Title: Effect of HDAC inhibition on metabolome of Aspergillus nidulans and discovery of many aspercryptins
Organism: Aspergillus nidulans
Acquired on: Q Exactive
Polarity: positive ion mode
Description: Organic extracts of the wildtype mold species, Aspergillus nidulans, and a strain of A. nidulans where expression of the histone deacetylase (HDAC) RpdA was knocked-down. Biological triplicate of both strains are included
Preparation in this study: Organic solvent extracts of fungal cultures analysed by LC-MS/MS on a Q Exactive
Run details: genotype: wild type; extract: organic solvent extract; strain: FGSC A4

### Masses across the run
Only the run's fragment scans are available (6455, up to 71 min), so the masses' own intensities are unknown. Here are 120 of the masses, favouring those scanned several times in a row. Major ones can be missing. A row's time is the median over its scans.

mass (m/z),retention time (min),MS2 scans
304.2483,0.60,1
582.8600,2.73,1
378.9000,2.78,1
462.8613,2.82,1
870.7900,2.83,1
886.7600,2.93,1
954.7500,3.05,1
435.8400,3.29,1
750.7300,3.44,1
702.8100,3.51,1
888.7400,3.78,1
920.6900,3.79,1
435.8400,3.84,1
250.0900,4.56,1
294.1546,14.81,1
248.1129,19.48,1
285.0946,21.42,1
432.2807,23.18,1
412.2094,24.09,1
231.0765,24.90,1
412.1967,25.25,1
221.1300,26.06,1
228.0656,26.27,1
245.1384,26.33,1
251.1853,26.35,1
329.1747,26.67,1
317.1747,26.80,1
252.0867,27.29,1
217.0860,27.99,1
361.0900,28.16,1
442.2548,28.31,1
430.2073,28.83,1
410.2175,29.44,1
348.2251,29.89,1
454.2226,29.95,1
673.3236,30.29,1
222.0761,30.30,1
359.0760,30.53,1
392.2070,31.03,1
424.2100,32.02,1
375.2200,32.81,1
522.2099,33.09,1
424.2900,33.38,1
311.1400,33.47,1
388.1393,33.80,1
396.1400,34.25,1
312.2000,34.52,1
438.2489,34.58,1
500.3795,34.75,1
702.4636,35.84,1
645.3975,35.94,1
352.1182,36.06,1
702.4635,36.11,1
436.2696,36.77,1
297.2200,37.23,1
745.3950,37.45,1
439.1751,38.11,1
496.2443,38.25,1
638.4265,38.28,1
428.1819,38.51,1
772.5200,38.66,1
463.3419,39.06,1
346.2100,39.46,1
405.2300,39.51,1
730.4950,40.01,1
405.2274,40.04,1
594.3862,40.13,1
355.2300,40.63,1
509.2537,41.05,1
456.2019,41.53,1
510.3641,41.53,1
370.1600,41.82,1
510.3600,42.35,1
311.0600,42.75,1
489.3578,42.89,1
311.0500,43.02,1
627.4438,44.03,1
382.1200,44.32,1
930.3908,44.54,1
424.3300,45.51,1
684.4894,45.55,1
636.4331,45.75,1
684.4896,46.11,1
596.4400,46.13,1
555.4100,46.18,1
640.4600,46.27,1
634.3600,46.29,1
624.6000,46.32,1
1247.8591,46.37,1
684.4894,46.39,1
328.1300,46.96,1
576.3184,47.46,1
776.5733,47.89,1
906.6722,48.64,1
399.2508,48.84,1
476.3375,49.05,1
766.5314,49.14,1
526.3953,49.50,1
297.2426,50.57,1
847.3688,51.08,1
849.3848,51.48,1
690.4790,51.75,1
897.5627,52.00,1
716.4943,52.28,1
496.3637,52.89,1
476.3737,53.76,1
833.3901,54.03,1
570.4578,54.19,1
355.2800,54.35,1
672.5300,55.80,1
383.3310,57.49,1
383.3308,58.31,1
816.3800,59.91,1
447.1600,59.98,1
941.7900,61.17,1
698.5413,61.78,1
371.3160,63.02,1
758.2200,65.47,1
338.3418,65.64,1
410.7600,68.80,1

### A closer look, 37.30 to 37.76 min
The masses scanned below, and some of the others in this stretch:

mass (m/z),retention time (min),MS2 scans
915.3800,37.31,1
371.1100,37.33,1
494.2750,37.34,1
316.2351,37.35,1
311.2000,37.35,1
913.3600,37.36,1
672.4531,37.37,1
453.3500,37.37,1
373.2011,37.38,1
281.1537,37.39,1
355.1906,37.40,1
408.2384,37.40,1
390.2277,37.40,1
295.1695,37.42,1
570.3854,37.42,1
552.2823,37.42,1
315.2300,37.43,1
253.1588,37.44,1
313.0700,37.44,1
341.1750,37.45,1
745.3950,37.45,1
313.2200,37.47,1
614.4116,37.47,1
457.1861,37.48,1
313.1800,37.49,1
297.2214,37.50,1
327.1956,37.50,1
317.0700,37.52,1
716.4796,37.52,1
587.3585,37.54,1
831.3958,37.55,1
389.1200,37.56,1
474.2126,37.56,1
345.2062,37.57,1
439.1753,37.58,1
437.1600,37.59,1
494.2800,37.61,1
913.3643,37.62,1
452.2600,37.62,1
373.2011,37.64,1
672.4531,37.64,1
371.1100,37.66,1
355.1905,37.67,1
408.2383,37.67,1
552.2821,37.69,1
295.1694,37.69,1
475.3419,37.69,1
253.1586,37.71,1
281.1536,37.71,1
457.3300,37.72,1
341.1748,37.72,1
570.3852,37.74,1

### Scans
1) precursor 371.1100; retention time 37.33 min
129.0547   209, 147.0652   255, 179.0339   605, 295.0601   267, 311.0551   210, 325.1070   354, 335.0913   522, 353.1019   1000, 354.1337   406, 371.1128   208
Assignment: Ion formula probably C18H20NaO7+. The call may need more than this one scan. (p = 0.53).
Assigned peaks: 371.1128 precursor; 353.1019 C18H18NaO6+ loss of H2O; 325.1070 C17H18NaO5+ loss of CH2O2; 311.0551 C15H12NaO6+ loss of C3H8O; 179.0339 C9H7O4+; 147.0652 C6H11O4+; 129.0547 C6H9O3+

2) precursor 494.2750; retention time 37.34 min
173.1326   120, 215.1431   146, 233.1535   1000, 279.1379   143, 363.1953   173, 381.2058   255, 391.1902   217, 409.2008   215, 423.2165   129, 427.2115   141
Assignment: Ion C26H40NO8+, likely [M+NH4]+ of C26H36O8; structure open. (p = 0.99).
Assigned peaks: 427.2115 C25H31O6+; 423.2165 C26H31O5+; 409.2008 C25H29O5+; 391.1902 C25H27O4+; 381.2058 C24H29O4+; 363.1953 C24H27O3+; 233.1535 C15H21O2+; 215.1431 C15H19O+; 173.1326 C13H17+

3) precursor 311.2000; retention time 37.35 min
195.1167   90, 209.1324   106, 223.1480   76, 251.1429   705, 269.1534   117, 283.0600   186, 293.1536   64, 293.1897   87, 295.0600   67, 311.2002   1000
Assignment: The ion is C21H27O2+. (p = 1.00).
Assigned peaks: 311.2002 precursor; 293.1897 C21H25O+ loss of H2O; 269.1534 C18H21O2+ loss of C3H6; 251.1429 C18H19O+ loss of C3H8O; 223.1480 C17H19+ loss of C4H8O2; 209.1324 C16H17+; 195.1167 C15H15+

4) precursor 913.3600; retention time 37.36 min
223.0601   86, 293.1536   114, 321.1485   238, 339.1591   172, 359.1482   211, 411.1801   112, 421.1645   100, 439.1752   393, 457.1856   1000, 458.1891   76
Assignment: The ion is C50H57O16+. (p = 0.93).
Assigned peaks: 457.1856 C25H29O8+; 439.1752 C25H27O7+; 421.1645 C25H25O6+; 411.1801 C24H27O6+; 359.1482 C20H23O6+; 339.1591 C21H23O4+; 321.1485 C21H21O3+; 293.1536 C20H21O2+; 223.0601 C11H11O5+

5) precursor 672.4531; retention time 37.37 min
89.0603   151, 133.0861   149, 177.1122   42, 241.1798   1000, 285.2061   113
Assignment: Ion C32H66NO13+, likely [M+NH4]+ of C32H62O13; structure open. (p = 0.97).
Assigned peaks: 285.2061 C16H29O4+; 241.1798 C14H25O3+; 177.1122 C8H17O4+; 133.0861 C6H13O3+; 89.0603 C4H9O2+

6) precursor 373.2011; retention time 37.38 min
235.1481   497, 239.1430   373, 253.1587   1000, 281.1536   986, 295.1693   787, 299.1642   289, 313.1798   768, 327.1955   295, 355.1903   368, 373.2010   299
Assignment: The ion is C22H29O5+. (p = 1.00).
Assigned peaks: 373.2010 precursor; 355.1903 C22H27O4+ loss of H2O; 327.1955 C21H27O3+ loss of CH2O2; 313.1798 C20H25O3+ loss of C2H4O2; 299.1642 C19H23O3+ loss of C3H6O2; 295.1693 C20H23O2+ loss of C2H6O3; 281.1536 C19H21O2+ loss of C3H8O3; 253.1587 C18H21O+; 239.1430 C17H19O+; 235.1481 C18H19+

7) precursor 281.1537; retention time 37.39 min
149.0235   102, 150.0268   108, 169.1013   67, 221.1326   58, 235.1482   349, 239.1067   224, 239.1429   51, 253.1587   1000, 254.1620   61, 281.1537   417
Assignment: The ion is C19H21O2+. (p = 1.00).
Assigned peaks: 281.1537 precursor; 253.1587 C18H21O+ loss of CO; 239.1429 C17H19O+ loss of C2H2O; 239.1067 C16H15O2+ loss of C3H6; 235.1482 C18H19+ loss of CH2O2; 221.1326 C17H17+ loss of C2H4O2; 169.1013 C13H13+

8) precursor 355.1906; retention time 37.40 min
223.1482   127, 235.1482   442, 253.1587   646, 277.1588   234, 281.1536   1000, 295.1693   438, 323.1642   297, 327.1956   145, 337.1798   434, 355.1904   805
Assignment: The ion is C22H27O4+. (p = 1.00).
Assigned peaks: 355.1904 precursor; 337.1798 C22H25O3+ loss of H2O; 327.1956 C21H27O3+ loss of CO; 323.1642 C21H23O3+ loss of CH4O; 295.1693 C20H23O2+ loss of C2H4O2; 281.1536 C19H21O2+ loss of C3H6O2; 277.1588 C20H21O+ loss of C2H6O3; 253.1587 C18H21O+; 235.1482 C18H19+; 223.1482 C17H19+

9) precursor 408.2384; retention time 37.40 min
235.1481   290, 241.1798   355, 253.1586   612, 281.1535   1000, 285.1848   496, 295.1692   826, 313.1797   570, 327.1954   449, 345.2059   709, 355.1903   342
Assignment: Ion C22H34NO6+, likely [M+NH4]+ of C22H30O6; structure open. (p = 0.99).
Assigned peaks: 355.1903 C22H27O4+ loss of 2 H2O + NH3; 345.2059 C21H29O4+ loss of CH5NO2; 327.1954 C21H27O3+; 313.1797 C20H25O3+; 295.1692 C20H23O2+; 285.1848 C19H25O2+; 281.1535 C19H21O2+; 241.1798 C14H25O3+

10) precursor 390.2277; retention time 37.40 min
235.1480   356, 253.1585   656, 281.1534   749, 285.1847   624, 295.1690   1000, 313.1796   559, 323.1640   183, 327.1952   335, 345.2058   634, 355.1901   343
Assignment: Ion C22H32NO5+, likely [M+NH4]+ of C22H28O5; structure open. (p = 0.90).
Assigned peaks: 355.1901 C22H27O4+ loss of H2O + NH3; 345.2058 C21H29O4+ loss of CH3NO; 327.1952 C21H27O3+ loss of CH5NO2; 323.1640 C21H23O3+; 313.1796 C20H25O3+ loss of C2H7NO2; 295.1690 C20H23O2+; 285.1847 C19H25O2+; 281.1534 C19H21O2+; 253.1585 C18H21O+

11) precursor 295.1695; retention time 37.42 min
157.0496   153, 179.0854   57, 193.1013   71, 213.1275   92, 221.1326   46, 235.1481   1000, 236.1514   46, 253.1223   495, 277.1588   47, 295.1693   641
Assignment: The ion is C20H23O2+. (p = 1.00).
Assigned peaks: 295.1693 precursor; 277.1588 C20H21O+ loss of H2O; 253.1223 C17H17O2+ loss of C3H6; 235.1481 C18H19+ loss of C2H4O2; 221.1326 C17H17+ loss of C3H6O2; 213.1275 C15H17O+ loss of C5H6O; 193.1013 C15H13+; 179.0854 C14H11+

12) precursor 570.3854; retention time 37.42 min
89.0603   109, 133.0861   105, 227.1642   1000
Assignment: Formula candidates: C27H56NO11+ 0.69. Top candidate: [M+NH4]+ of C27H52O11. Under C27H56NO11+: assigned product ions: 227.1642 C13H23O3+, 133.0861 C6H13O3+, 89.0603 C4H9O2+. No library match.

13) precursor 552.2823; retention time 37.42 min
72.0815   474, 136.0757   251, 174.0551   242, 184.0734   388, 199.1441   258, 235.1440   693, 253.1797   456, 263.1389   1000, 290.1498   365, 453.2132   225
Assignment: Small ions: 72.0815 C4H10N+. No confident formula. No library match.

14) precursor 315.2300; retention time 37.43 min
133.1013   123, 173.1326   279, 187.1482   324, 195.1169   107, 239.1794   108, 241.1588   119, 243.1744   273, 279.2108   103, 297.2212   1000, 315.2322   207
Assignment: Ion formula probably C21H31O2+. (p = 0.80).
Assigned peaks: 315.2322 precursor; 297.2212 C21H29O+ loss of H2O; 279.2108 C21H27+ loss of 2 H2O; 243.1744 C17H23O+ loss of C4H8O; 241.1588 C17H21O+ loss of C4H10O; 239.1794 C18H23+ loss of C3H8O2; 187.1482 C14H19+; 173.1326 C13H17+; 133.1013 C10H13+

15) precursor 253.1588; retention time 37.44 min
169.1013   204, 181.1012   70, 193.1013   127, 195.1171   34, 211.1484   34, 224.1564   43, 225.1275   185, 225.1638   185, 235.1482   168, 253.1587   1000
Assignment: The ion is C18H21O+. (p = 1.00).
Assigned peaks: 253.1587 precursor; 235.1482 C18H19+ loss of H2O; 225.1638 C17H21+ loss of CO; 225.1275 C16H17O+ loss of C2H4; 224.1564 C17H20+•; 211.1484 C16H19+ loss of C2H2O; 195.1171 C15H15+ loss of C3H6O; 193.1013 C15H13+ loss of C3H8O; 181.1012 C14H13+ loss of C4H8O; 169.1013 C13H13+ loss of C5H8O

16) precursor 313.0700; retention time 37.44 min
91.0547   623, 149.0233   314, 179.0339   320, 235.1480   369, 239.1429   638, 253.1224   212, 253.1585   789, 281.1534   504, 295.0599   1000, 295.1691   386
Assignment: Ion formula probably C17H13O6+. The call may need more than this one scan.

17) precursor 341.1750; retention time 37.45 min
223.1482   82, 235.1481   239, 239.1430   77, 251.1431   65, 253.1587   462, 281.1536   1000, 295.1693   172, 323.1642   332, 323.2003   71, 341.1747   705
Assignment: The ion is C21H25O4+. (p = 1.00).
Assigned peaks: 341.1747 precursor; 323.1642 C21H23O3+ loss of H2O; 295.1693 C20H23O2+ loss of CH2O2; 281.1536 C19H21O2+ loss of C2H4O2; 253.1587 C18H21O+ loss of C3H4O3; 251.1431 C18H19O+ loss of C3H6O3; 239.1430 C17H19O+; 235.1481 C18H19+; 223.1482 C17H19+

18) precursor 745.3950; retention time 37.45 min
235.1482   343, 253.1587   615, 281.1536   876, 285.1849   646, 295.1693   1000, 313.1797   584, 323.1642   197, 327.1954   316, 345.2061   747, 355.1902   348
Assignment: Ion formula probably C44H57O10+. (p = 0.65).
Assigned peaks: 355.1902 C22H27O4+; 345.2061 C21H29O4+; 327.1954 C21H27O3+; 323.1642 C21H23O3+; 313.1797 C20H25O3+; 295.1693 C20H23O2+; 285.1849 C19H25O2+; 281.1536 C19H21O2+; 253.1587 C18H21O+; 235.1482 C18H19+

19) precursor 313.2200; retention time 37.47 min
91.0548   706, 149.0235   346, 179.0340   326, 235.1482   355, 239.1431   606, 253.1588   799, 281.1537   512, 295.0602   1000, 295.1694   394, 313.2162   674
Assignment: Small ions: 91.0548 C7H7+. No confident formula. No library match.

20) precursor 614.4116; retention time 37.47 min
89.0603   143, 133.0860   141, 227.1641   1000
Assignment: Ion C29H60NO12+, likely [M+NH4]+ of C29H56O12; structure open. (p = 0.98).
Assigned peaks: 227.1641 C13H23O3+; 133.0860 C6H13O3+; 89.0603 C4H9O2+

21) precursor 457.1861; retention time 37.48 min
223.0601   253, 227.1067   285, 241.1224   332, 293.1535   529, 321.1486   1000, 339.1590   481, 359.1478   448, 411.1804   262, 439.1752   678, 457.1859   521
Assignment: The ion is C25H29O8+. (p = 1.00).
Assigned peaks: 457.1859 precursor; 439.1752 C25H27O7+ loss of H2O; 411.1804 C24H27O6+ loss of CH2O2; 339.1590 C21H23O4+; 321.1486 C21H21O3+; 293.1535 C20H21O2+; 241.1224 C16H17O2+; 227.1067 C15H15O2+; 223.0601 C11H11O5+

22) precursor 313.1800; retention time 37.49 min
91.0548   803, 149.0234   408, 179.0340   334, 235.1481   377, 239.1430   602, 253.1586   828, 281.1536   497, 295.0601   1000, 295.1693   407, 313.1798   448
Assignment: Ion C20H25O3+, likely [M+H]+ of C20H24O3; structure open. (p = 0.79).
Assigned peaks: 313.1798 precursor; 295.1693 C20H23O2+ loss of H2O; 281.1536 C19H21O2+ loss of CH4O; 253.1586 C18H21O+ loss of C2H4O2; 239.1430 C17H19O+ loss of C3H6O2; 235.1481 C18H19+ loss of C2H6O3; 149.0234 C8H5O3+; 91.0548 C7H7+

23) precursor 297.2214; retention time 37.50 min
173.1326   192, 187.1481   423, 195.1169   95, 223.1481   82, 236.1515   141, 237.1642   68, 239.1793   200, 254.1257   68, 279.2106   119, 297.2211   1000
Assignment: The ion is C21H29O+. (p = 0.99).
Assigned peaks: 297.2211 precursor; 279.2106 C21H27+ loss of H2O; 239.1793 C18H23+ loss of C3H6O; 237.1642 C18H21+ loss of C3H8O; 223.1481 C17H19+ loss of C4H10O; 195.1169 C15H15+; 187.1481 C14H19+; 173.1326 C13H17+

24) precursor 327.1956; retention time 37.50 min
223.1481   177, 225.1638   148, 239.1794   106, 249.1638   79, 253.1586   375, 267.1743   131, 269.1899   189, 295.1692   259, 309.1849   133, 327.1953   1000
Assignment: The ion is C21H27O3+. (p = 1.00).
Assigned peaks: 327.1953 precursor; 309.1849 C21H25O2+ loss of H2O; 295.1692 C20H23O2+ loss of CH4O; 269.1899 C19H25O+ loss of C2H2O2; 267.1743 C19H23O+ loss of C2H4O2; 253.1586 C18H21O+ loss of C3H6O2; 249.1638 C19H21+ loss of C2H6O3; 239.1794 C18H23+ loss of C3H4O3; 225.1638 C17H21+; 223.1481 C17H19+

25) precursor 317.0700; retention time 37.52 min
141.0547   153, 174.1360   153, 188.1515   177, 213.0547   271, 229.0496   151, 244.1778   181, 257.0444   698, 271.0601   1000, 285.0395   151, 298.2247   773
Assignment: No confident formula. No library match.

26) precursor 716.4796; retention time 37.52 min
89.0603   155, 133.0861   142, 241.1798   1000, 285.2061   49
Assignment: Ion C34H70NO14+, likely [M+NH4]+ of C34H66O14; structure open. (p = 0.98).
Assigned peaks: 285.2061 C16H29O4+; 241.1798 C14H25O3+; 133.0861 C6H13O3+; 89.0603 C4H9O2+

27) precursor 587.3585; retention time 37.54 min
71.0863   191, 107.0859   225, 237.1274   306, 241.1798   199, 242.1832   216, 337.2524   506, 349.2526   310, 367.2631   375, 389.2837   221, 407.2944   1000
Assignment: Ion formula probably C34H51O8+. (p = 0.77).
Assigned peaks: 407.2944 C28H39O2+; 389.2837 C28H37O+; 367.2631 C25H35O2+; 349.2526 C25H33O+; 337.2524 C24H33O+; 241.1798 C14H25O3+; 237.1274 C17H17O+; 107.0859 C8H11+; 71.0863 C5H11+

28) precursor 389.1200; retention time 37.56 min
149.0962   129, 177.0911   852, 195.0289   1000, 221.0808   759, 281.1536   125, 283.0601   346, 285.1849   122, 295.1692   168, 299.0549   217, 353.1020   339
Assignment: Likely calcium adduct ion: CaC15H27NO6S+. (p = 0.50)

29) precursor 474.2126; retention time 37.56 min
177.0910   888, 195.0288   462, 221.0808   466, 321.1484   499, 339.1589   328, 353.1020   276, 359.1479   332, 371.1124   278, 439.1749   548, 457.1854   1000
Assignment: Ion C25H32NO8+, likely [M+NH4]+ of C25H28O8; structure open. (p = 0.93).
Assigned peaks: 457.1854 C25H29O8+ loss of NH3; 439.1749 C25H27O7+ loss of H2O + NH3; 371.1124 C20H19O7+; 339.1589 C21H23O4+; 321.1484 C21H21O3+; 221.0808 C12H13O4+; 195.0288 C9H7O5+; 177.0910 C11H13O2+
Candidates for C25H28O8 [M+NH4]+, with the chance of each: Dehydroaustinol, C=C1C2(C=CC(=O)OC2(C)C)CCC2(C)C13OC14C(=O)OC(C)(C(=C)C12C(=O)OC4C)C3O (17%); Brasilianoid I, C=C1C2(C)OC(=O)C3(O)C(C)OC(=O)C13C1(C)CCC3(C=CC(=O)OC3(C)C)C(C)=C1C2=O (6%); C=C1C2(C)CC3C4(C)OC(C5OC56C4=CC(=O)OC6(C)C)C3(C)C13C(=O)OC(C)C3(O)C2=O (3%); other (74%)

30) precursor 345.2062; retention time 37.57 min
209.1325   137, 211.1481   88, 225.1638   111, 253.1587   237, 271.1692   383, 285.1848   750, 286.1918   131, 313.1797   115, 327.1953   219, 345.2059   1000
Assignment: The ion is C21H29O4+. (p = 0.99).
Assigned peaks: 345.2059 precursor; 327.1953 C21H27O3+ loss of H2O; 313.1797 C20H25O3+ loss of CH4O; 285.1848 C19H25O2+ loss of C2H4O2; 271.1692 C18H23O2+ loss of C3H6O2; 253.1587 C18H21O+ loss of C3H8O3; 225.1638 C17H21+; 211.1481 C16H19+; 209.1325 C16H17+

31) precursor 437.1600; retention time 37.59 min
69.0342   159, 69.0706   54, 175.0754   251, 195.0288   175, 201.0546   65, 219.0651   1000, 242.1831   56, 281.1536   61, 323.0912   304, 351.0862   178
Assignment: Ion C25H25O7+, likely [M+H]+ of C25H24O7; structure open. (p = 0.71).
Assigned peaks: 351.0862 C20H15O6+ loss of C5H10O; 323.0912 C19H15O5+; 281.1536 C19H21O2+; 219.0651 C12H11O4+; 201.0546 C12H9O3+; 195.0288 C9H7O5+; 175.0754 C11H11O2+; 69.0706 C5H9+; 69.0342 C4H5O+
Candidates for C25H24O7 [M+H]+, with the chance of each: sanggenon A, CC(C)=CCC12Oc3cc4c(c(O)c3C(=O)C1(O)Oc1cc(O)ccc12)C=CC(C)(C)O4 (30%); CC(C)=CCOc1ccc2c(c1)OC1Oc3cc4c(c(O)c3C(=O)C21O)C=CC(C)(C)O4 (8%); nigrasin F, C=C(C)C1Cc2c(cc(O)c3c2OC2(CC=C(C)C)c4ccc(O)cc4OC2(O)C3=O)O1 (8%); CC(C)=CCC12Oc3cc(O)ccc3C1(O)Oc1cc3c(c(O)c1C2=O)C=CC(C)(C)O3 (7%); sanggenon M, CC(C)=CCC12Oc3c4c(cc(O)c3C(=O)C1(O)Oc1cc(O)ccc12)OC(C)(C)C=C4 (4%); other (43%)

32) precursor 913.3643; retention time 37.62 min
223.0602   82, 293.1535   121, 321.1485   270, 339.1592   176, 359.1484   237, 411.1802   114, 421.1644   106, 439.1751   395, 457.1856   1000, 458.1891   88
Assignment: The ion is C50H57O16+. (p = 0.93).
Assigned peaks: 457.1856 C25H29O8+; 439.1751 C25H27O7+; 421.1644 C25H25O6+; 411.1802 C24H27O6+; 359.1484 C20H23O6+; 339.1592 C21H23O4+; 321.1485 C21H21O3+; 293.1535 C20H21O2+; 223.0602 C11H11O5+

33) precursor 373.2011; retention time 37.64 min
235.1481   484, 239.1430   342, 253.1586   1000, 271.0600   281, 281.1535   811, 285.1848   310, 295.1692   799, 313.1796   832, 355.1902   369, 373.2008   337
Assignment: The ion is C22H29O5+. (p = 1.00).
Assigned peaks: 373.2008 precursor; 355.1902 C22H27O4+ loss of H2O; 313.1796 C20H25O3+ loss of C2H4O2; 295.1692 C20H23O2+ loss of C2H6O3; 285.1848 C19H25O2+ loss of C3H4O3; 281.1535 C19H21O2+ loss of C3H8O3; 253.1586 C18H21O+; 239.1430 C17H19O+; 235.1481 C18H19+

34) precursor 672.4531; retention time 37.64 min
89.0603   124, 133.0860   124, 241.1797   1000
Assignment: Ion C32H66NO13+, likely [M+NH4]+ of C32H62O13; structure open. (p = 0.97).
Assigned peaks: 241.1797 C14H25O3+; 133.0860 C6H13O3+; 89.0603 C4H9O2+

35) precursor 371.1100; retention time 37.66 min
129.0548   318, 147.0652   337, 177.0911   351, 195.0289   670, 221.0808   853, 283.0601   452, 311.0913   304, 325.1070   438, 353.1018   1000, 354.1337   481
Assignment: Ion formula probably C18H20NaO7+. Another ion of the same compound would help confirm this. (p = 0.63).
Assigned peaks: 353.1018 C18H18NaO6+ loss of H2O; 325.1070 C17H18NaO5+ loss of CH2O2; 283.0601 C16H11O5+; 221.0808 C12H13O4+; 195.0289 C9H7O5+; 177.0911 C11H13O2+; 147.0652 C6H11O4+; 129.0548 C6H9O3+

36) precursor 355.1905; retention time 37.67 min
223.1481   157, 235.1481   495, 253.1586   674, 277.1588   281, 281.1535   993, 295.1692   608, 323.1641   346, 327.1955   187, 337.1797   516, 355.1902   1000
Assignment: The ion is C22H27O4+. Possibly formed in the source. (p = 1.00).
Assigned peaks: 355.1902 precursor; 337.1797 C22H25O3+ loss of H2O; 327.1955 C21H27O3+ loss of CO; 323.1641 C21H23O3+ loss of CH4O; 295.1692 C20H23O2+ loss of C2H4O2; 281.1535 C19H21O2+ loss of C3H6O2; 277.1588 C20H21O+ loss of C2H6O3; 253.1586 C18H21O+; 235.1481 C18H19+; 223.1481 C17H19+

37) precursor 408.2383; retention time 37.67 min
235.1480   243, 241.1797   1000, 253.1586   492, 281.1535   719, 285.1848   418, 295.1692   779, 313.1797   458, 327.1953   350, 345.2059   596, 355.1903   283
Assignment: Ion C22H34NO6+, likely [M+NH4]+ of C22H30O6; structure open. (p = 0.99).
Assigned peaks: 355.1903 C22H27O4+ loss of 2 H2O + NH3; 345.2059 C21H29O4+ loss of CH5NO2; 327.1953 C21H27O3+; 313.1797 C20H25O3+; 295.1692 C20H23O2+; 285.1848 C19H25O2+; 281.1535 C19H21O2+; 241.1797 C14H25O3+

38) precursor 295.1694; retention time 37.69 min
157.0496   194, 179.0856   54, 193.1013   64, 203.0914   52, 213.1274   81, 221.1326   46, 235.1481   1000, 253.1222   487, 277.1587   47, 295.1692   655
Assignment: The ion is C20H23O2+. (p = 1.00).
Assigned peaks: 295.1692 precursor; 277.1587 C20H21O+ loss of H2O; 253.1222 C17H17O2+ loss of C3H6; 235.1481 C18H19+ loss of C2H4O2; 221.1326 C17H17+ loss of C3H6O2; 213.1274 C15H17O+ loss of C5H6O; 193.1013 C15H13+; 179.0856 C14H11+

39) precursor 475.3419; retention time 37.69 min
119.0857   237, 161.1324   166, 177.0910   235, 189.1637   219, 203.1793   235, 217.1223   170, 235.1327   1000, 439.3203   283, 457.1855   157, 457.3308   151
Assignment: The ion is C29H47O5+. (p = 0.98).
Assigned peaks: 457.3308 C29H45O4+ loss of H2O; 439.3203 C29H43O3+ loss of 2 H2O; 235.1327 C14H19O3+; 217.1223 C14H17O2+; 203.1793 C15H23+; 189.1637 C14H21+; 177.0910 C11H13O2+; 161.1324 C12H17+; 119.0857 C9H11+

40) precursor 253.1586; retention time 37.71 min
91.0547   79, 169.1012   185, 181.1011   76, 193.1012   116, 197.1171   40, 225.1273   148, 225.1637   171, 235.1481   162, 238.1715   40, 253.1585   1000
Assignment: The ion is C18H21O+. (p = 1.00).
Assigned peaks: 253.1585 precursor; 235.1481 C18H19+ loss of H2O; 225.1637 C17H21+ loss of CO; 225.1273 C16H17O+ loss of C2H4; 193.1012 C15H13+ loss of C3H8O; 181.1011 C14H13+ loss of C4H8O; 169.1012 C13H13+ loss of C5H8O; 91.0547 C7H7+

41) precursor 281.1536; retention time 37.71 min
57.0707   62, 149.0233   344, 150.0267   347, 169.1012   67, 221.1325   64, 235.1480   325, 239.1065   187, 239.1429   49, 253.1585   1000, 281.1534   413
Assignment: The ion is C19H21O2+. (p = 1.00).
Assigned peaks: 281.1534 precursor; 253.1585 C18H21O+ loss of CO; 239.1429 C17H19O+ loss of C2H2O; 239.1065 C16H15O2+ loss of C3H6; 235.1480 C18H19+ loss of CH2O2; 221.1325 C17H17+ loss of C2H4O2; 169.1012 C13H13+; 57.0707 C4H9+

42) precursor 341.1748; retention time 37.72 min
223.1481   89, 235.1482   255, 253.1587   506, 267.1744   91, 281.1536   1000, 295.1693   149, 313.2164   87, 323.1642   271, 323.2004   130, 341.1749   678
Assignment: The ion is C21H25O4+. (p = 1.00).
Assigned peaks: 341.1749 precursor; 323.1642 C21H23O3+ loss of H2O; 295.1693 C20H23O2+ loss of CH2O2; 281.1536 C19H21O2+ loss of C2H4O2; 267.1744 C19H23O+ loss of C2H2O3; 253.1587 C18H21O+ loss of C3H4O3; 235.1482 C18H19+; 223.1481 C17H19+

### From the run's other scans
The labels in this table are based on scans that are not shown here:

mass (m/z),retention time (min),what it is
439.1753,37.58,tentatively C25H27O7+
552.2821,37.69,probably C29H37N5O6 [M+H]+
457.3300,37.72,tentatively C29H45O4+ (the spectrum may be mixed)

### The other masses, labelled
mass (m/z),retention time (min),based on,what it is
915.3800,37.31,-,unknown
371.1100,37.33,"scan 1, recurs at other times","tentatively C18H20NaO7+ (perhaps background, or a peak's tail)"
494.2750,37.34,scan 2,probably C26H36O8 [M+NH4]+
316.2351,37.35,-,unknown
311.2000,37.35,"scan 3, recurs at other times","C21H27O2+ (perhaps background, or a peak's tail)"
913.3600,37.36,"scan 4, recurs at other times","C50H57O16+ (perhaps background, or a peak's tail)"
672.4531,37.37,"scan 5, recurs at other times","probably C32H62O13 [M+NH4]+ (perhaps background, or a peak's tail)"
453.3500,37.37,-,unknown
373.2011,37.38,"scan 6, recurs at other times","C22H29O5+ (perhaps background, or a peak's tail)"
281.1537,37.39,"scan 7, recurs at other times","C19H21O2+ (perhaps background, or a peak's tail)"
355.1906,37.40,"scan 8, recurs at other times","C22H27O4+ (perhaps background, or a peak's tail)"
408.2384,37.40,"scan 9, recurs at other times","probably C22H30O6 [M+NH4]+ (perhaps background, or a peak's tail)"
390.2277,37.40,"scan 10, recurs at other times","probably C22H28O5 [M+NH4]+ (perhaps background, or a peak's tail)"
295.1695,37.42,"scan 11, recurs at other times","C20H23O2+ (perhaps background, or a peak's tail)"
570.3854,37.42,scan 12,unknown
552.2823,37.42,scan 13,unknown
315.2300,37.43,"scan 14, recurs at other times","tentatively C21H31O2+ (perhaps background, or a peak's tail)"
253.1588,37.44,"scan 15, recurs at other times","C18H21O+ (perhaps background, or a peak's tail)"
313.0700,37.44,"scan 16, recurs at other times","tentatively C17H13O6+ (perhaps background, or a peak's tail)"
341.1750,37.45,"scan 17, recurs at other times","C21H25O4+ (perhaps background, or a peak's tail)"
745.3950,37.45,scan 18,tentatively C44H57O10+
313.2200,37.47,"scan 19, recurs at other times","unknown (perhaps background, or a peak's tail)"
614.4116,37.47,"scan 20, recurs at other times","probably C29H56O12 [M+NH4]+ (perhaps background, or a peak's tail)"
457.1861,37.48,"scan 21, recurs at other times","C25H29O8+ (perhaps background, or a peak's tail)"
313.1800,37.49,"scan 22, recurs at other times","probably C20H24O3 [M+H]+ (perhaps background, or a peak's tail)"
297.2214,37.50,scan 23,C21H29O+
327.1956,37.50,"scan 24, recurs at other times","C21H27O3+ (perhaps background, or a peak's tail)"
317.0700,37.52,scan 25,unknown
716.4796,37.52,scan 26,probably C34H66O14 [M+NH4]+
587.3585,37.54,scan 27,tentatively C34H51O8+
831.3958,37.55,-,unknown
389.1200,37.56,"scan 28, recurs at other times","probably a calcium adduct ion (perhaps background, or a peak's tail)"
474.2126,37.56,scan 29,probably C25H28O8 [M+NH4]+
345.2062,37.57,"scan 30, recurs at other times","C21H29O4+ (perhaps background, or a peak's tail)"
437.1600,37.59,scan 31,probably C25H24O7 [M+H]+
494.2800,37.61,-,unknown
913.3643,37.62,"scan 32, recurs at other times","C50H57O16+ (perhaps background, or a peak's tail)"
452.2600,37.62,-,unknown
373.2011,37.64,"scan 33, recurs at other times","C22H29O5+ (perhaps background, or a peak's tail)"
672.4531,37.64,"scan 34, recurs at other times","probably C32H62O13 [M+NH4]+ (perhaps background, or a peak's tail)"
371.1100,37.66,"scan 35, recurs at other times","tentatively C18H20NaO7+ (perhaps background, or a peak's tail)"
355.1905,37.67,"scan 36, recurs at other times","C22H27O4+ (perhaps background, or a peak's tail)"
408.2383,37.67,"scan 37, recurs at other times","probably C22H30O6 [M+NH4]+ (perhaps background, or a peak's tail)"
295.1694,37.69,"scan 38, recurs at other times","C20H23O2+ (perhaps background, or a peak's tail)"
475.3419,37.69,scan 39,C29H47O5+
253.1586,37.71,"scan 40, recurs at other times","C18H21O+ (perhaps background, or a peak's tail)"
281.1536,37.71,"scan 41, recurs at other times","C19H21O2+ (perhaps background, or a peak's tail)"
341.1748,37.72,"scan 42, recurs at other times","C21H25O4+ (perhaps background, or a peak's tail)"
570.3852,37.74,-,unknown